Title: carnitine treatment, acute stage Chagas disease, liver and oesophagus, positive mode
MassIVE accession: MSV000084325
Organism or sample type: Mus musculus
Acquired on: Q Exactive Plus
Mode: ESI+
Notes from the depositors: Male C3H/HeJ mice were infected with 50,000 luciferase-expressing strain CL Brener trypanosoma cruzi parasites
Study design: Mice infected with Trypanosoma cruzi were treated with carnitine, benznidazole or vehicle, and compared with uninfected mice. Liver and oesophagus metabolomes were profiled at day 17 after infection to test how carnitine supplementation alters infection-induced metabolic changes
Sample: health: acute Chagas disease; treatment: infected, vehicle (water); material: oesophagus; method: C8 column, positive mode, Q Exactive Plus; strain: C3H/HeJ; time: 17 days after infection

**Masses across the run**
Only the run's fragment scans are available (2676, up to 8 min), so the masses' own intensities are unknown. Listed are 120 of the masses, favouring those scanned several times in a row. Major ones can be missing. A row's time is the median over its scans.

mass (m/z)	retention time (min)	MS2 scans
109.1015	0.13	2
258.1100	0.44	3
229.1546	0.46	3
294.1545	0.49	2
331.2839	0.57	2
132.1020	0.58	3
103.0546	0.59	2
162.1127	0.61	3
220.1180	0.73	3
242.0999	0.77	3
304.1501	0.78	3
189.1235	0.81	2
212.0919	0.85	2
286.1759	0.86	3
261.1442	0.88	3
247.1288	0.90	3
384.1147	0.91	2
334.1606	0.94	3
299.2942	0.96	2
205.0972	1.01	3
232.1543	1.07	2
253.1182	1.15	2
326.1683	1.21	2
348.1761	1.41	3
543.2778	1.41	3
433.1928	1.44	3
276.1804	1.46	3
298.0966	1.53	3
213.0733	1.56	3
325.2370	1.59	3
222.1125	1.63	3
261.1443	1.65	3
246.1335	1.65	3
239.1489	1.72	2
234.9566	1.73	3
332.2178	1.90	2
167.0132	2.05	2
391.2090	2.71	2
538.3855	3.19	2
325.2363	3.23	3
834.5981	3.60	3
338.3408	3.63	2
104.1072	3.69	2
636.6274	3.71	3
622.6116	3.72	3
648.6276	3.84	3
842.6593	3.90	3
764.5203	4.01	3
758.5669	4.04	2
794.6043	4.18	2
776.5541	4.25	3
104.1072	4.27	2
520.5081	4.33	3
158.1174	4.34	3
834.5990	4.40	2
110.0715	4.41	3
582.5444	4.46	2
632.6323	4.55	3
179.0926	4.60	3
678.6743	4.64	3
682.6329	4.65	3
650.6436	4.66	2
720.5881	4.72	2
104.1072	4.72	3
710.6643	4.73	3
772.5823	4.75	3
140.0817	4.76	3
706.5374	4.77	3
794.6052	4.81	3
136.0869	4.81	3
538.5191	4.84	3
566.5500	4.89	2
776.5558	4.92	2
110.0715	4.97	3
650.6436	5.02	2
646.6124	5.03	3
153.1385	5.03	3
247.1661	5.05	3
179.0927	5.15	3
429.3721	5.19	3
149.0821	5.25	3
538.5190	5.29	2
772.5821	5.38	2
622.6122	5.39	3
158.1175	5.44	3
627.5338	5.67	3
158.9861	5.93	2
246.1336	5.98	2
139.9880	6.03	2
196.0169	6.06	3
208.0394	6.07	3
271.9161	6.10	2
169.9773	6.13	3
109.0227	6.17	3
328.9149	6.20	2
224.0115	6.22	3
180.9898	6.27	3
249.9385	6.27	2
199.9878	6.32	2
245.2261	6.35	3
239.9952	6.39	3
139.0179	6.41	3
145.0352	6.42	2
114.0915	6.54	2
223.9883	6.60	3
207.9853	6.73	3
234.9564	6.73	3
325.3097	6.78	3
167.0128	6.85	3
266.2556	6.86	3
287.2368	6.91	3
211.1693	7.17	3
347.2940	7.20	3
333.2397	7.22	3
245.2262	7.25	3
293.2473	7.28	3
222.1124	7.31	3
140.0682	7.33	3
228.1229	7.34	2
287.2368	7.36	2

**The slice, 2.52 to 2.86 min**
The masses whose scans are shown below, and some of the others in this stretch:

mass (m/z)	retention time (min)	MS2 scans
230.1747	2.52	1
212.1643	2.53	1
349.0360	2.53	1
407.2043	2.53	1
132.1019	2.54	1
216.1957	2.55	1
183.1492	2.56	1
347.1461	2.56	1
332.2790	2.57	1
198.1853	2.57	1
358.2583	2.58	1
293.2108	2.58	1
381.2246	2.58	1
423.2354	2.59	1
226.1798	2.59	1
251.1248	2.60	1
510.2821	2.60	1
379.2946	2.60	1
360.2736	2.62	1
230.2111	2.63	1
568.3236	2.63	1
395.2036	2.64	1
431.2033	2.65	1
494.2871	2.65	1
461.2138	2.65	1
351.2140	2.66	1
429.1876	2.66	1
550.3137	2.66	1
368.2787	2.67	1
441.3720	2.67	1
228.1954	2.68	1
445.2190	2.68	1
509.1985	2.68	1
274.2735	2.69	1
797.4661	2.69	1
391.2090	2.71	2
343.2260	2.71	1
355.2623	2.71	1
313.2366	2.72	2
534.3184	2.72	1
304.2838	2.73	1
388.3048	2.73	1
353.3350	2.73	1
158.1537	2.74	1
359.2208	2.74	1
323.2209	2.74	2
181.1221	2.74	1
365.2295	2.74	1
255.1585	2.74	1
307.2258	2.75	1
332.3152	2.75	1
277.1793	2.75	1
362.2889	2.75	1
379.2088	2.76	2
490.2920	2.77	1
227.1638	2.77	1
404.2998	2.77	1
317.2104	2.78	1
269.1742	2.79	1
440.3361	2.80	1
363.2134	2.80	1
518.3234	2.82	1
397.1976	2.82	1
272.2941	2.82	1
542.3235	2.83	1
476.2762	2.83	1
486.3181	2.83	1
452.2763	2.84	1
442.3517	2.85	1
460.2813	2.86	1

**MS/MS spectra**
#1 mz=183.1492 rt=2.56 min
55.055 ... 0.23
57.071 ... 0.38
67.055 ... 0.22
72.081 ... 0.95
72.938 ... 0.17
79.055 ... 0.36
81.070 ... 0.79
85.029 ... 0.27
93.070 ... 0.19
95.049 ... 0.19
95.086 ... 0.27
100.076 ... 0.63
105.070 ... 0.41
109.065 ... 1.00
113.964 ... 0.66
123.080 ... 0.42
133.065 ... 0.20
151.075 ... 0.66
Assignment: Ion formula probably C10H19N2O+. A better scan would help confirm this.
Assigned peaks:
m/z 123.080 C8H11O+
m/z 109.065 C7H9O+
m/z 105.070 C8H9+
m/z 100.076 C5H10NO+
m/z 95.086 C7H11+
m/z 95.049 C6H7O+
m/z 93.070 C7H9+
m/z 81.070 C6H9+
m/z 79.055 C6H7+
m/z 72.081 C4H10N+
m/z 67.055 C5H7+
m/z 57.071 C4H9+
m/z 55.055 C4H7+

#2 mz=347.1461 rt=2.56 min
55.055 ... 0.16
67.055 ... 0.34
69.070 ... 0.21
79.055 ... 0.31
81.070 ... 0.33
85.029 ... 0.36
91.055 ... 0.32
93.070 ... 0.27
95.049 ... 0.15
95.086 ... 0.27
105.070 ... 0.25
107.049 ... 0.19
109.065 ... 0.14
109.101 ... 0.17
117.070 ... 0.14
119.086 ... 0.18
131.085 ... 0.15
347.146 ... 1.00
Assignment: Small ions: 131.085 C10H11+, 119.086 C9H11+, 117.070 C9H9+, 109.101 C8H13+, 107.049 C7H7O+, 105.070 C8H9+, 95.086 C7H11+, 95.049 C6H7O+, 93.070 C7H9+, 91.055 C7H7+, 85.029 C4H5O2+, 81.070 C6H9+, 79.055 C6H7+, 69.070 C5H9+, 67.055 C5H7+, 55.055 C4H7+. Possible markers: 91.055 (benzyl or tropylium).

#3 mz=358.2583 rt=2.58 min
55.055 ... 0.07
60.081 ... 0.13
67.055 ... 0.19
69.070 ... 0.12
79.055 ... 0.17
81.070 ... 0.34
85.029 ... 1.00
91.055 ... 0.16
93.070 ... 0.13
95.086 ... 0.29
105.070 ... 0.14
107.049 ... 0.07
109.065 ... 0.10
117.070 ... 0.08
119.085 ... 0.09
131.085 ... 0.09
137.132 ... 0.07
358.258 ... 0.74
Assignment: CAR 12:1;O, C19H35NO5, [M+H]+; acylcarnitine by its class-specific fragments. The places of the oxygens and of any double bond are not determined.
Assigned peaks:
m/z 358.258 C19H36NO5+ precursor
m/z 137.132 C10H17+
m/z 131.085 C10H11+
m/z 119.085 C9H11+
m/z 117.070 C9H9+
m/z 109.065 C7H9O+
m/z 107.049 C7H7O+
m/z 105.070 C8H9+
m/z 95.086 C7H11+
m/z 93.070 C7H9+
m/z 91.055 C7H7+
m/z 85.029 C4H5O2+
m/z 81.070 C6H9+
m/z 79.055 C6H7+
m/z 69.070 C5H9+
m/z 67.055 C5H7+
m/z 60.081 C3H10N+
m/z 55.055 C4H7+

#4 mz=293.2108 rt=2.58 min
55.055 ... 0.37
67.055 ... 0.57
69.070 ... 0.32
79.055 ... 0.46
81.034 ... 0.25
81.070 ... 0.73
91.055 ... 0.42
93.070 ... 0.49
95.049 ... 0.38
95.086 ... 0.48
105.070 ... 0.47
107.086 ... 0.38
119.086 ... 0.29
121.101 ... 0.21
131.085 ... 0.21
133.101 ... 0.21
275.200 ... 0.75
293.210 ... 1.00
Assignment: Ion formula C18H29O3+; adduct and structure open.
Assigned peaks:
m/z 293.210 C18H29O3+ precursor
m/z 275.200 C18H27O2+
m/z 133.101 C10H13+
m/z 131.085 C10H11+
m/z 121.101 C9H13+
m/z 119.086 C9H11+
m/z 107.086 C8H11+
m/z 105.070 C8H9+
m/z 95.086 C7H11+
m/z 95.049 C6H7O+
m/z 93.070 C7H9+
m/z 91.055 C7H7+
m/z 81.070 C6H9+
m/z 81.034 C5H5O+
m/z 79.055 C6H7+
m/z 69.070 C5H9+
m/z 67.055 C5H7+
m/z 55.055 C4H7+

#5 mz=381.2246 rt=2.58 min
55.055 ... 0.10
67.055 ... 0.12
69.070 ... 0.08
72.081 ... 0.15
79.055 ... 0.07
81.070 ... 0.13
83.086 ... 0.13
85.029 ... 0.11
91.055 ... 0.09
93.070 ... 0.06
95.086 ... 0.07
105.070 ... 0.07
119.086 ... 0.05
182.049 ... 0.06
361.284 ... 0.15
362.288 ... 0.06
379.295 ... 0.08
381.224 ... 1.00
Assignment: Small ions: 119.086 C9H11+, 105.070 C8H9+, 95.086 C7H11+, 93.070 C7H9+, 91.055 C7H7+, 85.029 C4H5O2+, 83.086 C6H11+, 81.070 C6H9+, 79.055 C6H7+, 72.081 C4H10N+, 69.070 C5H9+, 67.055 C5H7+, 55.055 C4H7+. Possible markers: 91.055 (benzyl or tropylium).

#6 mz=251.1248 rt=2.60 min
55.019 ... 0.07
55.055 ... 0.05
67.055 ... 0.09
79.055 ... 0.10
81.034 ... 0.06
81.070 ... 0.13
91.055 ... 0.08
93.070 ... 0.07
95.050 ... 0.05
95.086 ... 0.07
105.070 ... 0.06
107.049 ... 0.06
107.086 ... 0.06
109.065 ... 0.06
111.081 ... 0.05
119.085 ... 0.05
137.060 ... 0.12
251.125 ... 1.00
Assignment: Ion formula C12H20NaO4+; adduct and structure open. This ion alone may not settle the call.
Assigned peaks:
m/z 251.125 C12H20NaO4+ precursor
m/z 137.060 C8H9O2+
m/z 119.085 C9H11+
m/z 111.081 C7H11O+
m/z 109.065 C7H9O+
m/z 107.086 C8H11+
m/z 107.049 C7H7O+
m/z 105.070 C8H9+
m/z 95.086 C7H11+
m/z 95.050 C6H7O+
m/z 93.070 C7H9+
m/z 91.055 C7H7+
m/z 81.070 C6H9+
m/z 81.034 C5H5O+
m/z 79.055 C6H7+
m/z 67.055 C5H7+
m/z 55.055 C4H7+
m/z 55.019 C3H3O+

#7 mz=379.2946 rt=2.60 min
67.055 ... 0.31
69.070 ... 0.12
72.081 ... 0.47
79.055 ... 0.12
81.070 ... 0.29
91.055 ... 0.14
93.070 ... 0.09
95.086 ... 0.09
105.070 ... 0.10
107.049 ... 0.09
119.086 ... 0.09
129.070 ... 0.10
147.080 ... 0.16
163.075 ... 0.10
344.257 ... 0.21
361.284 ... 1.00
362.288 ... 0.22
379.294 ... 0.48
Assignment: C22H39N2O3+; most likely C22H38N2O3 as [M+H]+. No structure assigned.
Assigned peaks:
m/z 379.294 C22H39N2O3+ precursor
m/z 361.284 C22H37N2O2+
m/z 163.075 C10H11O2+
m/z 147.080 C10H11O+
m/z 129.070 C10H9+
m/z 119.086 C9H11+
m/z 107.049 C7H7O+
m/z 105.070 C8H9+
m/z 95.086 C7H11+
m/z 93.070 C7H9+
m/z 91.055 C7H7+
m/z 81.070 C6H9+
m/z 79.055 C6H7+
m/z 72.081 C4H10N+
m/z 69.070 C5H9+
m/z 67.055 C5H7+

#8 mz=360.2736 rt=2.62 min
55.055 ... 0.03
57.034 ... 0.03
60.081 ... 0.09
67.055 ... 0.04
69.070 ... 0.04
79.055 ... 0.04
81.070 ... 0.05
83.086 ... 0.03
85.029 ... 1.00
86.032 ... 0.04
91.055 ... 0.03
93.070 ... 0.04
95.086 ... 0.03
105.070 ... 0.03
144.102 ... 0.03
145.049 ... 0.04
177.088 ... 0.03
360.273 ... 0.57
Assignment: [M+H]+ of CAR 12:0;O, C19H37NO5 (rule-based lipid annotation).
Assigned peaks:
m/z 360.273 C19H38NO5+ precursor
m/z 85.029 C4H5O2+
m/z 81.070 C6H9+
m/z 60.081 C3H10N+

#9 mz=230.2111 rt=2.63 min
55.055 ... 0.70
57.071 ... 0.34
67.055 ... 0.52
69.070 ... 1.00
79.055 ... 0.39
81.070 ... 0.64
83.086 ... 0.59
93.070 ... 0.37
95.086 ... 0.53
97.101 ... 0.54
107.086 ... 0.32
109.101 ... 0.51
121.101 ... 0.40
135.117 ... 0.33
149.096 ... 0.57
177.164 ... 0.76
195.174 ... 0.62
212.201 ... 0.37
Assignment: Ion formula C13H28NO2+; adduct and structure open.
Assigned peaks:
m/z 212.201 C13H26NO+
m/z 195.174 C13H23O+
m/z 177.164 C13H21+
m/z 135.117 C10H15+
m/z 121.101 C9H13+
m/z 109.101 C8H13+
m/z 107.086 C8H11+
m/z 97.101 C7H13+
m/z 95.086 C7H11+
m/z 93.070 C7H9+
m/z 83.086 C6H11+
m/z 81.070 C6H9+
m/z 79.055 C6H7+
m/z 69.070 C5H9+
m/z 67.055 C5H7+
m/z 57.071 C4H9+
m/z 55.055 C4H7+

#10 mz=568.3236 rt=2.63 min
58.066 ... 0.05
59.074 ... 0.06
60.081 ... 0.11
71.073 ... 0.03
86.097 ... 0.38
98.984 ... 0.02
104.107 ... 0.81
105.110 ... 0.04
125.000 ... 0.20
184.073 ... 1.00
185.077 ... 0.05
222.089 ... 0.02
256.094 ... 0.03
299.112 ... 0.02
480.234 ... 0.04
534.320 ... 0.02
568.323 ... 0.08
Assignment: A weak lead: PC 18:1;O2, C26H50NO10P, [M+H]+.
Assigned peaks:
m/z 568.323 C26H51NO10P+ precursor
m/z 184.073 C5H15NO4P+
m/z 125.000 C2H6O4P+
m/z 104.107 C5H14NO+
m/z 86.097 C5H12N+
m/z 60.081 C3H10N+
m/z 58.066 C3H8N+

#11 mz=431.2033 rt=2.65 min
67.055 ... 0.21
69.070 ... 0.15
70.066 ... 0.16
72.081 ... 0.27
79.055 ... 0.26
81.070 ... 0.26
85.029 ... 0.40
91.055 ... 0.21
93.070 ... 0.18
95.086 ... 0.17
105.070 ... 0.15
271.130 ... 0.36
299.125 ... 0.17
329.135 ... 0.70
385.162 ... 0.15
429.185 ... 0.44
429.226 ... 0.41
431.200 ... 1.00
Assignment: Mass differences fit C2H6O to 385.162. Small ions: 105.070 C8H9+, 95.086 C7H11+, 93.070 C7H9+, 91.055 C7H7+, 85.029 C4H5O2+, 81.070 C6H9+, 79.055 C6H7+, 72.081 C4H10N+, 70.066 C4H8N+, 69.070 C5H9+, 67.055 C5H7+. Possible markers: 91.055 (benzyl or tropylium), 70.066 (proline immonium).

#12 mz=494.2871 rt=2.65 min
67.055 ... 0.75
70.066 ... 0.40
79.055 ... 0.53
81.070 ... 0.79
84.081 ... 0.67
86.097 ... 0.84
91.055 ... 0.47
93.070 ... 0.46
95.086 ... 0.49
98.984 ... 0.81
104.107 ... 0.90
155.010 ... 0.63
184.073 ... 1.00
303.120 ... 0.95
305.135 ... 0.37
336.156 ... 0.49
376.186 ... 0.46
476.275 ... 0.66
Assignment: Likely the lipid PE 18:1 (C23H44NO8P, [M+H]+). A better scan would help confirm this.
Assigned peaks:
m/z 336.156 C14H27NO6P+
m/z 303.120 C10H24O8P+
m/z 184.073 C5H15NO4P+
m/z 155.010 C3H8O5P+
m/z 104.107 C5H14NO+
m/z 98.984 H4O4P+
m/z 95.086 C7H11+
m/z 93.070 C7H9+
m/z 91.055 C7H7+
m/z 86.097 C5H12N+
m/z 84.081 C5H10N+
m/z 81.070 C6H9+
m/z 79.055 C6H7+
m/z 70.066 C4H8N+
m/z 67.055 C5H7+

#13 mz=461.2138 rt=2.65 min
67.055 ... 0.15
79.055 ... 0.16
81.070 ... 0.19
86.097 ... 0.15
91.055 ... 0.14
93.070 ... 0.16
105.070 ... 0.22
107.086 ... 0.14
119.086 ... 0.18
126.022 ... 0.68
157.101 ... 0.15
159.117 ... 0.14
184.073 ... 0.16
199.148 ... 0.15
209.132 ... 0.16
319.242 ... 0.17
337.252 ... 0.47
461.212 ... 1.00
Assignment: Small ions: 159.117 C12H15+, 157.101 C12H13+, 119.086 C9H11+, 107.086 C8H11+, 105.070 C8H9+, 93.070 C7H9+, 91.055 C7H7+, 86.097 C5H12N+, 81.070 C6H9+, 79.055 C6H7+, 67.055 C5H7+. Possible markers: 91.055 (benzyl or tropylium).

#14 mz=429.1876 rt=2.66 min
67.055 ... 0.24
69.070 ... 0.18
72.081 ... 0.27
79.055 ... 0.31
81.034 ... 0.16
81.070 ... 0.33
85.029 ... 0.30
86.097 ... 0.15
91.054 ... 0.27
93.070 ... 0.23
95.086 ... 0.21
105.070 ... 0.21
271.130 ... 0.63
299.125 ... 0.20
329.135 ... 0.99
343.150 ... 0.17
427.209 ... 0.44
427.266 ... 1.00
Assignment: Small ions: 105.070 C8H9+, 95.086 C7H11+, 93.070 C7H9+, 91.054 C7H7+, 86.097 C5H12N+, 85.029 C4H5O2+, 81.070 C6H9+, 81.034 C5H5O+, 79.055 C6H7+, 72.081 C4H10N+, 69.070 C5H9+, 67.055 C5H7+. Possible markers: 91.054 (benzyl or tropylium).

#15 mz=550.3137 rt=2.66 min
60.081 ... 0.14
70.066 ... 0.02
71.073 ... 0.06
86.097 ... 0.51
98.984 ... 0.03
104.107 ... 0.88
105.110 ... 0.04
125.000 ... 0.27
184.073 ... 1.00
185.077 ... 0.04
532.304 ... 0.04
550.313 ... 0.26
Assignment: Appears at about the same time as scan 10, and together they fit one molecule, C26H50NO10P, as [M+H]+ there and [M+H-H2O]+ here. The ion is then C26H49NO9P+.
Assigned peaks:
m/z 550.313 C26H49NO9P+ precursor
m/z 184.073 C5H15NO4P+
m/z 125.000 C2H6O4P+
m/z 104.107 C5H14NO+
m/z 86.097 C5H12N+
m/z 60.081 C3H10N+

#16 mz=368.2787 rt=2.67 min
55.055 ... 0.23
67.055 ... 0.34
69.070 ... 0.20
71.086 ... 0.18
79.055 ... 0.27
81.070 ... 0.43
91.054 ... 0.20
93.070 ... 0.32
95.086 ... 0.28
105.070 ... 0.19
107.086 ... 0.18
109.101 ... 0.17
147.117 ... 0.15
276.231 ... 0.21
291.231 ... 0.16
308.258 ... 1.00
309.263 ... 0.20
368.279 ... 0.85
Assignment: Ion formula C21H38NO4+; adduct and structure open.
Assigned peaks:
m/z 368.279 C21H38NO4+ precursor
m/z 308.258 C19H34NO2+
m/z 291.231 C19H31O2+
m/z 276.231 C18H30NO+
m/z 147.117 C11H15+
m/z 109.101 C8H13+
m/z 107.086 C8H11+
m/z 105.070 C8H9+
m/z 95.086 C7H11+
m/z 93.070 C7H9+
m/z 91.054 C7H7+
m/z 81.070 C6H9+
m/z 79.055 C6H7+
m/z 71.086 C5H11+
m/z 69.070 C5H9+
m/z 67.055 C5H7+
m/z 55.055 C4H7+

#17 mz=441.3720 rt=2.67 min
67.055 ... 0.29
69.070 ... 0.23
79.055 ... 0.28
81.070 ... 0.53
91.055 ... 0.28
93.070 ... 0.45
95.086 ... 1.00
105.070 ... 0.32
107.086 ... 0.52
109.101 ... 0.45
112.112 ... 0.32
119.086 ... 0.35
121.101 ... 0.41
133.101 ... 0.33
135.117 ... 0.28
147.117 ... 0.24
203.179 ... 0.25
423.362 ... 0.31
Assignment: Mass differences fit H2O to 423.362. Small ions: 147.117 C11H15+, 135.117 C10H15+, 133.101 C10H13+, 121.101 C9H13+, 119.086 C9H11+, 112.112 C7H14N+, 109.101 C8H13+, 107.086 C8H11+, 105.070 C8H9+, 95.086 C7H11+, 93.070 C7H9+, 91.055 C7H7+, 81.070 C6H9+, 79.055 C6H7+, 69.070 C5H9+, 67.055 C5H7+. Possible markers: 91.055 (benzyl or tropylium).

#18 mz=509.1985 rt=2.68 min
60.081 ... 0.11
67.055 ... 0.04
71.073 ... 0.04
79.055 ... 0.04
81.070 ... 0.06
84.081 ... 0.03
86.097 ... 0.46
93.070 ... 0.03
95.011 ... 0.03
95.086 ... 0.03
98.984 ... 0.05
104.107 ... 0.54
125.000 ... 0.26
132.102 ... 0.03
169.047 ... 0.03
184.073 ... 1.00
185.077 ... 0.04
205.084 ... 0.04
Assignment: Small ions: 104.107 C5H14NO+, 86.097 C5H12N+, 81.070 C6H9+, 60.081 C3H10N+. Possible markers: 104.107 (choline).

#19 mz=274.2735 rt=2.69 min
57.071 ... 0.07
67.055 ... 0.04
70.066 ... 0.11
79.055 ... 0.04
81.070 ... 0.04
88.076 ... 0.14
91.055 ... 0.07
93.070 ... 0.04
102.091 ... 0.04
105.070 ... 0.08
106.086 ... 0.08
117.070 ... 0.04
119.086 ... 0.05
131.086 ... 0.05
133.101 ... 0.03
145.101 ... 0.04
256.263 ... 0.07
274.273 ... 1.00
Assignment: Ion formula C16H36NO2+; adduct and structure open. Class: Fatty Acyls.
Assigned peaks:
m/z 274.273 C16H36NO2+ precursor
m/z 256.263 C16H34NO+
m/z 93.070 C7H9+
m/z 81.070 C6H9+
m/z 79.055 C6H7+
m/z 67.055 C5H7+
m/z 57.071 C4H9+

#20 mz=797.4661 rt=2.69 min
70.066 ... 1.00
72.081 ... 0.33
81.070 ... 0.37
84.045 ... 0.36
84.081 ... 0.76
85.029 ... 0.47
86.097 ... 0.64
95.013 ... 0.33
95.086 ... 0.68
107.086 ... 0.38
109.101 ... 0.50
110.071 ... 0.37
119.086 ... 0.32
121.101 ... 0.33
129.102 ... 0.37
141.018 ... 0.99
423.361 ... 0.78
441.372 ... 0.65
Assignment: Small ions: 121.101 C9H13+, 119.086 C9H11+, 110.071 C5H8N3+, 109.101 C8H13+, 107.086 C8H11+, 95.086 C7H11+, 95.013 C5H3O2+, 86.097 C5H12N+, 85.029 C4H5O2+, 84.081 C5H10N+, 84.045 C4H6NO+, 81.070 C6H9+, 72.081 C4H10N+, 70.066 C4H8N+. Possible markers: 110.071 (histidine immonium), 86.097 (leucine or isoleucine immonium), 84.081 (lysine or pipecolate immonium).

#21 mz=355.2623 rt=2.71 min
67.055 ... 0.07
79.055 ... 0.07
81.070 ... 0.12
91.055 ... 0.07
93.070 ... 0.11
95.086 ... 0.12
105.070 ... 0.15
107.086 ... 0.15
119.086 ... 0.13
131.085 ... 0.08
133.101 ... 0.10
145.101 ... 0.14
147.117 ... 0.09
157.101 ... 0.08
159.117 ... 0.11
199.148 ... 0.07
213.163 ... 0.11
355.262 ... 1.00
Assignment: Ion formula C24H35O2+; adduct and structure open.
Assigned peaks:
m/z 355.262 C24H35O2+ precursor
m/z 213.163 C16H21+
m/z 199.148 C15H19+
m/z 159.117 C12H15+
m/z 157.101 C12H13+
m/z 147.117 C11H15+
m/z 145.101 C11H13+
m/z 133.101 C10H13+
m/z 131.085 C10H11+
m/z 119.086 C9H11+
m/z 107.086 C8H11+
m/z 105.070 C8H9+
m/z 95.086 C7H11+
m/z 93.070 C7H9+
m/z 91.055 C7H7+
m/z 81.070 C6H9+
m/z 79.055 C6H7+
m/z 67.055 C5H7+

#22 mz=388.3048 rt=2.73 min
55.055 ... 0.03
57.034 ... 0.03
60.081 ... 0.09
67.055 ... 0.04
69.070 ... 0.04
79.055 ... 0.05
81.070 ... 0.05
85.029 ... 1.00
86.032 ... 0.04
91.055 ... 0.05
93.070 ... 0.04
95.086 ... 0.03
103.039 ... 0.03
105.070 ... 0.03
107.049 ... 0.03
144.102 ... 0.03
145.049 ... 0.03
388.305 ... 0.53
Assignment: CAR 14:0;O, C21H41NO5, [M+H]+; acylcarnitine by its class-specific fragments.
Assigned peaks:
m/z 388.305 C21H42NO5+ precursor
m/z 93.070 C7H9+
m/z 91.055 C7H7+
m/z 85.029 C4H5O2+
m/z 81.070 C6H9+
m/z 79.055 C6H7+
m/z 69.070 C5H9+
m/z 60.081 C3H10N+

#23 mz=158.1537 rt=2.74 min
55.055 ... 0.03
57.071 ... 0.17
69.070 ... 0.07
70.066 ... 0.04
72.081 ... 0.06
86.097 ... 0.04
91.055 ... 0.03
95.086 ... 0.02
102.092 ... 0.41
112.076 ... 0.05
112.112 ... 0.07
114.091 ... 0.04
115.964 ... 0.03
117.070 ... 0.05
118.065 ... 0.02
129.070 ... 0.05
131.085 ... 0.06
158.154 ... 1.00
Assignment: C9H20NO+; most likely C9H19NO as [M+H]+. No structure assigned.
Chance of each structure for C9H19NO [M+H]+:
N,N-dibutylformamide, CCCCN(C=O)CCCC (11%)
N-(2-methylpropyl)pentanamide, CCCCC(=O)NCC(C)C (4%)
not listed (85%)
Assigned peaks:
m/z 158.154 C9H20NO+ precursor
m/z 114.091 C6H12NO+
m/z 112.112 C7H14N+
m/z 102.092 C5H12NO+
m/z 95.086 C7H11+
m/z 86.097 C5H12N+
m/z 72.081 C4H10N+
m/z 70.066 C4H8N+
m/z 69.070 C5H9+
m/z 57.071 C4H9+
m/z 55.055 C4H7+

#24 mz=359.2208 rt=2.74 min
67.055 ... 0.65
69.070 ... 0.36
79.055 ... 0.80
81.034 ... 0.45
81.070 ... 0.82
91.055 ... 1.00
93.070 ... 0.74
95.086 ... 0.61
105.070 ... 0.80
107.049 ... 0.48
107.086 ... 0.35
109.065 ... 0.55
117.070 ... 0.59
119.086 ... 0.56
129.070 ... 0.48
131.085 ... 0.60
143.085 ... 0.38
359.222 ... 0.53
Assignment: Ion formula C22H31O4+; adduct and structure open.
Assigned peaks:
m/z 359.222 C22H31O4+ precursor
m/z 143.085 C11H11+
m/z 131.085 C10H11+
m/z 129.070 C10H9+
m/z 119.086 C9H11+
m/z 117.070 C9H9+
m/z 109.065 C7H9O+
m/z 107.086 C8H11+
m/z 107.049 C7H7O+
m/z 105.070 C8H9+
m/z 95.086 C7H11+
m/z 93.070 C7H9+
m/z 91.055 C7H7+
m/z 81.070 C6H9+
m/z 81.034 C5H5O+
m/z 79.055 C6H7+
m/z 69.070 C5H9+
m/z 67.055 C5H7+

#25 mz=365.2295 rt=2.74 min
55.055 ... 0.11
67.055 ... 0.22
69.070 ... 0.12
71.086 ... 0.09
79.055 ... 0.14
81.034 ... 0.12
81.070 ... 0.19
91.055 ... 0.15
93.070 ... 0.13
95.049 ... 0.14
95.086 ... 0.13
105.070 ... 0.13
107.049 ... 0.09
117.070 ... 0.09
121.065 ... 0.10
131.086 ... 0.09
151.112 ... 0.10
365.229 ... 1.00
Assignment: Small ions: 131.086 C10H11+, 117.070 C9H9+, 107.049 C7H7O+, 105.070 C8H9+, 95.086 C7H11+, 95.049 C6H7O+, 93.070 C7H9+, 91.055 C7H7+, 81.070 C6H9+, 81.034 C5H5O+, 79.055 C6H7+, 71.086 C5H11+, 69.070 C5H9+, 67.055 C5H7+, 55.055 C4H7+. Possible markers: 91.055 (benzyl or tropylium).

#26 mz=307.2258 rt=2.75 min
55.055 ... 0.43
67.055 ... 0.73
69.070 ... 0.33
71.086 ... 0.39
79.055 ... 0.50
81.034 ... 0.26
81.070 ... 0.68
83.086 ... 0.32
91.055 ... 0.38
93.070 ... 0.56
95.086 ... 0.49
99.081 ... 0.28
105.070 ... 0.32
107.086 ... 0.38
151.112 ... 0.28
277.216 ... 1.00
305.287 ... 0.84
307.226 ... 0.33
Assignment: Ion formula C19H31O3+; adduct and structure open.
Assigned peaks:
m/z 307.226 C19H31O3+ precursor
m/z 277.216 C18H29O2+
m/z 151.112 C10H15O+
m/z 107.086 C8H11+
m/z 105.070 C8H9+
m/z 99.081 C6H11O+
m/z 95.086 C7H11+
m/z 93.070 C7H9+
m/z 91.055 C7H7+
m/z 83.086 C6H11+
m/z 81.070 C6H9+
m/z 81.034 C5H5O+
m/z 79.055 C6H7+
m/z 71.086 C5H11+
m/z 69.070 C5H9+
m/z 67.055 C5H7+
m/z 55.055 C4H7+

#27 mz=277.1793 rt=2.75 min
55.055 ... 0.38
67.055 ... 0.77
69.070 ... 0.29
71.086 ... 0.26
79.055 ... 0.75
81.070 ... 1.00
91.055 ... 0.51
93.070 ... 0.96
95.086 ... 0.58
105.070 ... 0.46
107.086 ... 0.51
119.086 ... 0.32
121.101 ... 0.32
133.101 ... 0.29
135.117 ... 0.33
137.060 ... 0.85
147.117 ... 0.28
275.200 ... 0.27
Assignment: Ion formula C17H25O3+; adduct and structure open.
Chance of each structure for C17H24O3 [M+H]+:
shogaol, CCCCCC=CC(=O)CCc1ccc(O)c(OC)c1 (15%)
not listed (85%)
Assigned peaks:
m/z 147.117 C11H15+
m/z 137.060 C8H9O2+
m/z 135.117 C10H15+
m/z 133.101 C10H13+
m/z 121.101 C9H13+
m/z 119.086 C9H11+
m/z 107.086 C8H11+
m/z 105.070 C8H9+
m/z 95.086 C7H11+
m/z 93.070 C7H9+
m/z 91.055 C7H7+
m/z 81.070 C6H9+
m/z 79.055 C6H7+
m/z 71.086 C5H11+
m/z 69.070 C5H9+
m/z 67.055 C5H7+
m/z 55.055 C4H7+

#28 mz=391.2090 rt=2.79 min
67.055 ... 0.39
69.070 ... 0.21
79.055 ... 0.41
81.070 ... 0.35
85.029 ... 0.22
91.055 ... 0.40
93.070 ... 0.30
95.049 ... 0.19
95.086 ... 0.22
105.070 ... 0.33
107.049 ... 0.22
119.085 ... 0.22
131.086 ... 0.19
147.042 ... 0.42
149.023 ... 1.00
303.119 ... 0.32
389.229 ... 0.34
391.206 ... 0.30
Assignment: Ion formula C20H32NaO6+; adduct and structure open. This ion alone may not settle the call.
Assigned peaks:
m/z 391.206 C20H32NaO6+ precursor
m/z 303.119 C15H20NaO5+
m/z 149.023 C8H5O3+
m/z 147.042 C7H8NaO2+
m/z 131.086 C10H11+
m/z 119.085 C9H11+
m/z 107.049 C7H7O+
m/z 105.070 C8H9+
m/z 95.086 C7H11+
m/z 95.049 C6H7O+
m/z 93.070 C7H9+
m/z 91.055 C7H7+
m/z 85.029 C4H5O2+
m/z 81.070 C6H9+
m/z 79.055 C6H7+
m/z 69.070 C5H9+
m/z 67.055 C5H7+

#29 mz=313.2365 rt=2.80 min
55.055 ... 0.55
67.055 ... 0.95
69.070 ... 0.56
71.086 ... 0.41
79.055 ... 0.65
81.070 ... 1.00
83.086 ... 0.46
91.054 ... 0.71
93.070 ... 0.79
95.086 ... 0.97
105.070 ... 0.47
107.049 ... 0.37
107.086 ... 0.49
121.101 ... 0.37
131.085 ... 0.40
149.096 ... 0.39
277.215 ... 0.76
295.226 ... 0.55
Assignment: Ion formula C18H33O4+; adduct and structure open.
Assigned peaks:
m/z 295.226 C18H31O3+
m/z 277.215 C18H29O2+
m/z 149.096 C10H13O+
m/z 131.085 C10H11+
m/z 121.101 C9H13+
m/z 107.086 C8H11+
m/z 107.049 C7H7O+
m/z 105.070 C8H9+
m/z 95.086 C7H11+
m/z 93.070 C7H9+
m/z 91.054 C7H7+
m/z 83.086 C6H11+
m/z 81.070 C6H9+
m/z 79.055 C6H7+
m/z 71.086 C5H11+
m/z 69.070 C5H9+
m/z 67.055 C5H7+
m/z 55.055 C4H7+

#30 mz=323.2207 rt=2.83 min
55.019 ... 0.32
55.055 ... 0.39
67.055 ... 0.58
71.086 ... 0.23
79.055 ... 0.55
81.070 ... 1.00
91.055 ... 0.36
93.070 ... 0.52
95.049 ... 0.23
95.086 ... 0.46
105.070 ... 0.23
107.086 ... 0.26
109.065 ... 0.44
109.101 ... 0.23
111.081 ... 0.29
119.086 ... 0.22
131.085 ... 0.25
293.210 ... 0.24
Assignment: Ion formula C19H31O4+; adduct and structure open.
Assigned peaks:
m/z 293.210 C18H29O3+
m/z 131.085 C10H11+
m/z 119.086 C9H11+
m/z 111.081 C7H11O+
m/z 109.101 C8H13+
m/z 109.065 C7H9O+
m/z 107.086 C8H11+
m/z 105.070 C8H9+
m/z 95.086 C7H11+
m/z 95.049 C6H7O+
m/z 93.070 C7H9+
m/z 91.055 C7H7+
m/z 81.070 C6H9+
m/z 79.055 C6H7+
m/z 71.086 C5H11+
m/z 67.055 C5H7+
m/z 55.055 C4H7+
m/z 55.019 C3H3O+

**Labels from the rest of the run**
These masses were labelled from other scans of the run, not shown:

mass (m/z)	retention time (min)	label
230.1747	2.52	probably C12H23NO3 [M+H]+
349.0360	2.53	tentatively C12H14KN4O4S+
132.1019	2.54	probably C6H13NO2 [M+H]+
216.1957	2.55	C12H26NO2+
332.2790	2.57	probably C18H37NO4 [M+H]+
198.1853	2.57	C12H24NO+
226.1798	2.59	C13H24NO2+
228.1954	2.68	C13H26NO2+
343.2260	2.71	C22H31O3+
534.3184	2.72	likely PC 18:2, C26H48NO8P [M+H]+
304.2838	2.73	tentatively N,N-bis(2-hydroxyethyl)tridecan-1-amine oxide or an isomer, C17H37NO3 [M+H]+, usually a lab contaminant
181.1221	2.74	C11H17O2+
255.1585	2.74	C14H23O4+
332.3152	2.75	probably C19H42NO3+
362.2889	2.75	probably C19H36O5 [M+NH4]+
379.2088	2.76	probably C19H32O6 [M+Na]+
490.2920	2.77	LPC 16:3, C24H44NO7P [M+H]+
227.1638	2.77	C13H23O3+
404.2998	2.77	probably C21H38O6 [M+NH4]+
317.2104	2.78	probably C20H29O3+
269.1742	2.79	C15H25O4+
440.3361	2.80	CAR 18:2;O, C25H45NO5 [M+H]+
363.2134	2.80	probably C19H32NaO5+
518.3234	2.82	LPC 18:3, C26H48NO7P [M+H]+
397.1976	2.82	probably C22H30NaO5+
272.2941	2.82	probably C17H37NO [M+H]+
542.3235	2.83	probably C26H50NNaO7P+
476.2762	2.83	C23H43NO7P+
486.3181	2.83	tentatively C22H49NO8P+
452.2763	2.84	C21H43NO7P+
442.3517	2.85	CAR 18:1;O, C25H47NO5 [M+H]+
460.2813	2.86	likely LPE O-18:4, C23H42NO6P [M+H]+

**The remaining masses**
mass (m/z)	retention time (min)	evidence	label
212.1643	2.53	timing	probably [M+H-H2O]+ of the molecule that gives 230.1747 (C12H23NO3)
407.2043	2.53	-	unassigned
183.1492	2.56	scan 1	tentatively C10H19N2O+
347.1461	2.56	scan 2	unassigned
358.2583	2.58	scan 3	CAR 12:1;O, C19H35NO5 [M+H]+
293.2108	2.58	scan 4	C18H29O3+
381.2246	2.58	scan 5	unassigned
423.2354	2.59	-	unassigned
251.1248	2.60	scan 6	probably C12H20NaO4+
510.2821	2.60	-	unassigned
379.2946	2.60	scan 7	probably C22H38N2O3 [M+H]+
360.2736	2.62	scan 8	CAR 12:0;O, C19H37NO5 [M+H]+
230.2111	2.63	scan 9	C13H28NO2+
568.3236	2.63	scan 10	tentatively PC 18:1;O2, C26H50NO10P [M+H]+
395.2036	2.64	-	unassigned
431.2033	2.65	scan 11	unassigned
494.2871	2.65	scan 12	likely PE 18:1, C23H44NO8P [M+H]+
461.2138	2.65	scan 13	unassigned
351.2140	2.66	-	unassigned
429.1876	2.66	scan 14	unassigned
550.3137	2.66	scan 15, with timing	probably [M+H-H2O]+ of the molecule that gives 568.3236 (tentatively PC 18:1;O2)
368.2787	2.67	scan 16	C21H38NO4+
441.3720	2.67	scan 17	unassigned
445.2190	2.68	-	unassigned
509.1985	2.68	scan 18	unassigned
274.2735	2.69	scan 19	C16H36NO2+
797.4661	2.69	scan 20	unassigned
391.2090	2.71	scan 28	probably C20H32NaO6+
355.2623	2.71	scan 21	C24H35O2+
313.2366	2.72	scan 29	C18H33O4+
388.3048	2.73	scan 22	CAR 14:0;O, C21H41NO5 [M+H]+
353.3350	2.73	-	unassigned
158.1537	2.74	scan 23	probably C9H19NO [M+H]+
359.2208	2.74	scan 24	C22H31O4+
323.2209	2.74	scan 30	C19H31O4+
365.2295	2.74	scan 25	unassigned
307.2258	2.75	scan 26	C19H31O3+
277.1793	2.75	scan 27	C17H25O3+

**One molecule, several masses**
- At 2.52 min, 2 masses probably come from one molecule, C12H23NO3: 230.1747 [M+H]+ and 212.1643 [M+H-H2O]+.
- At 2.63 min, 2 masses probably come from one molecule, tentatively PC 18:1;O2 (C26H50NO10P): 568.3236 [M+H]+ and 550.3137 [M+H-H2O]+.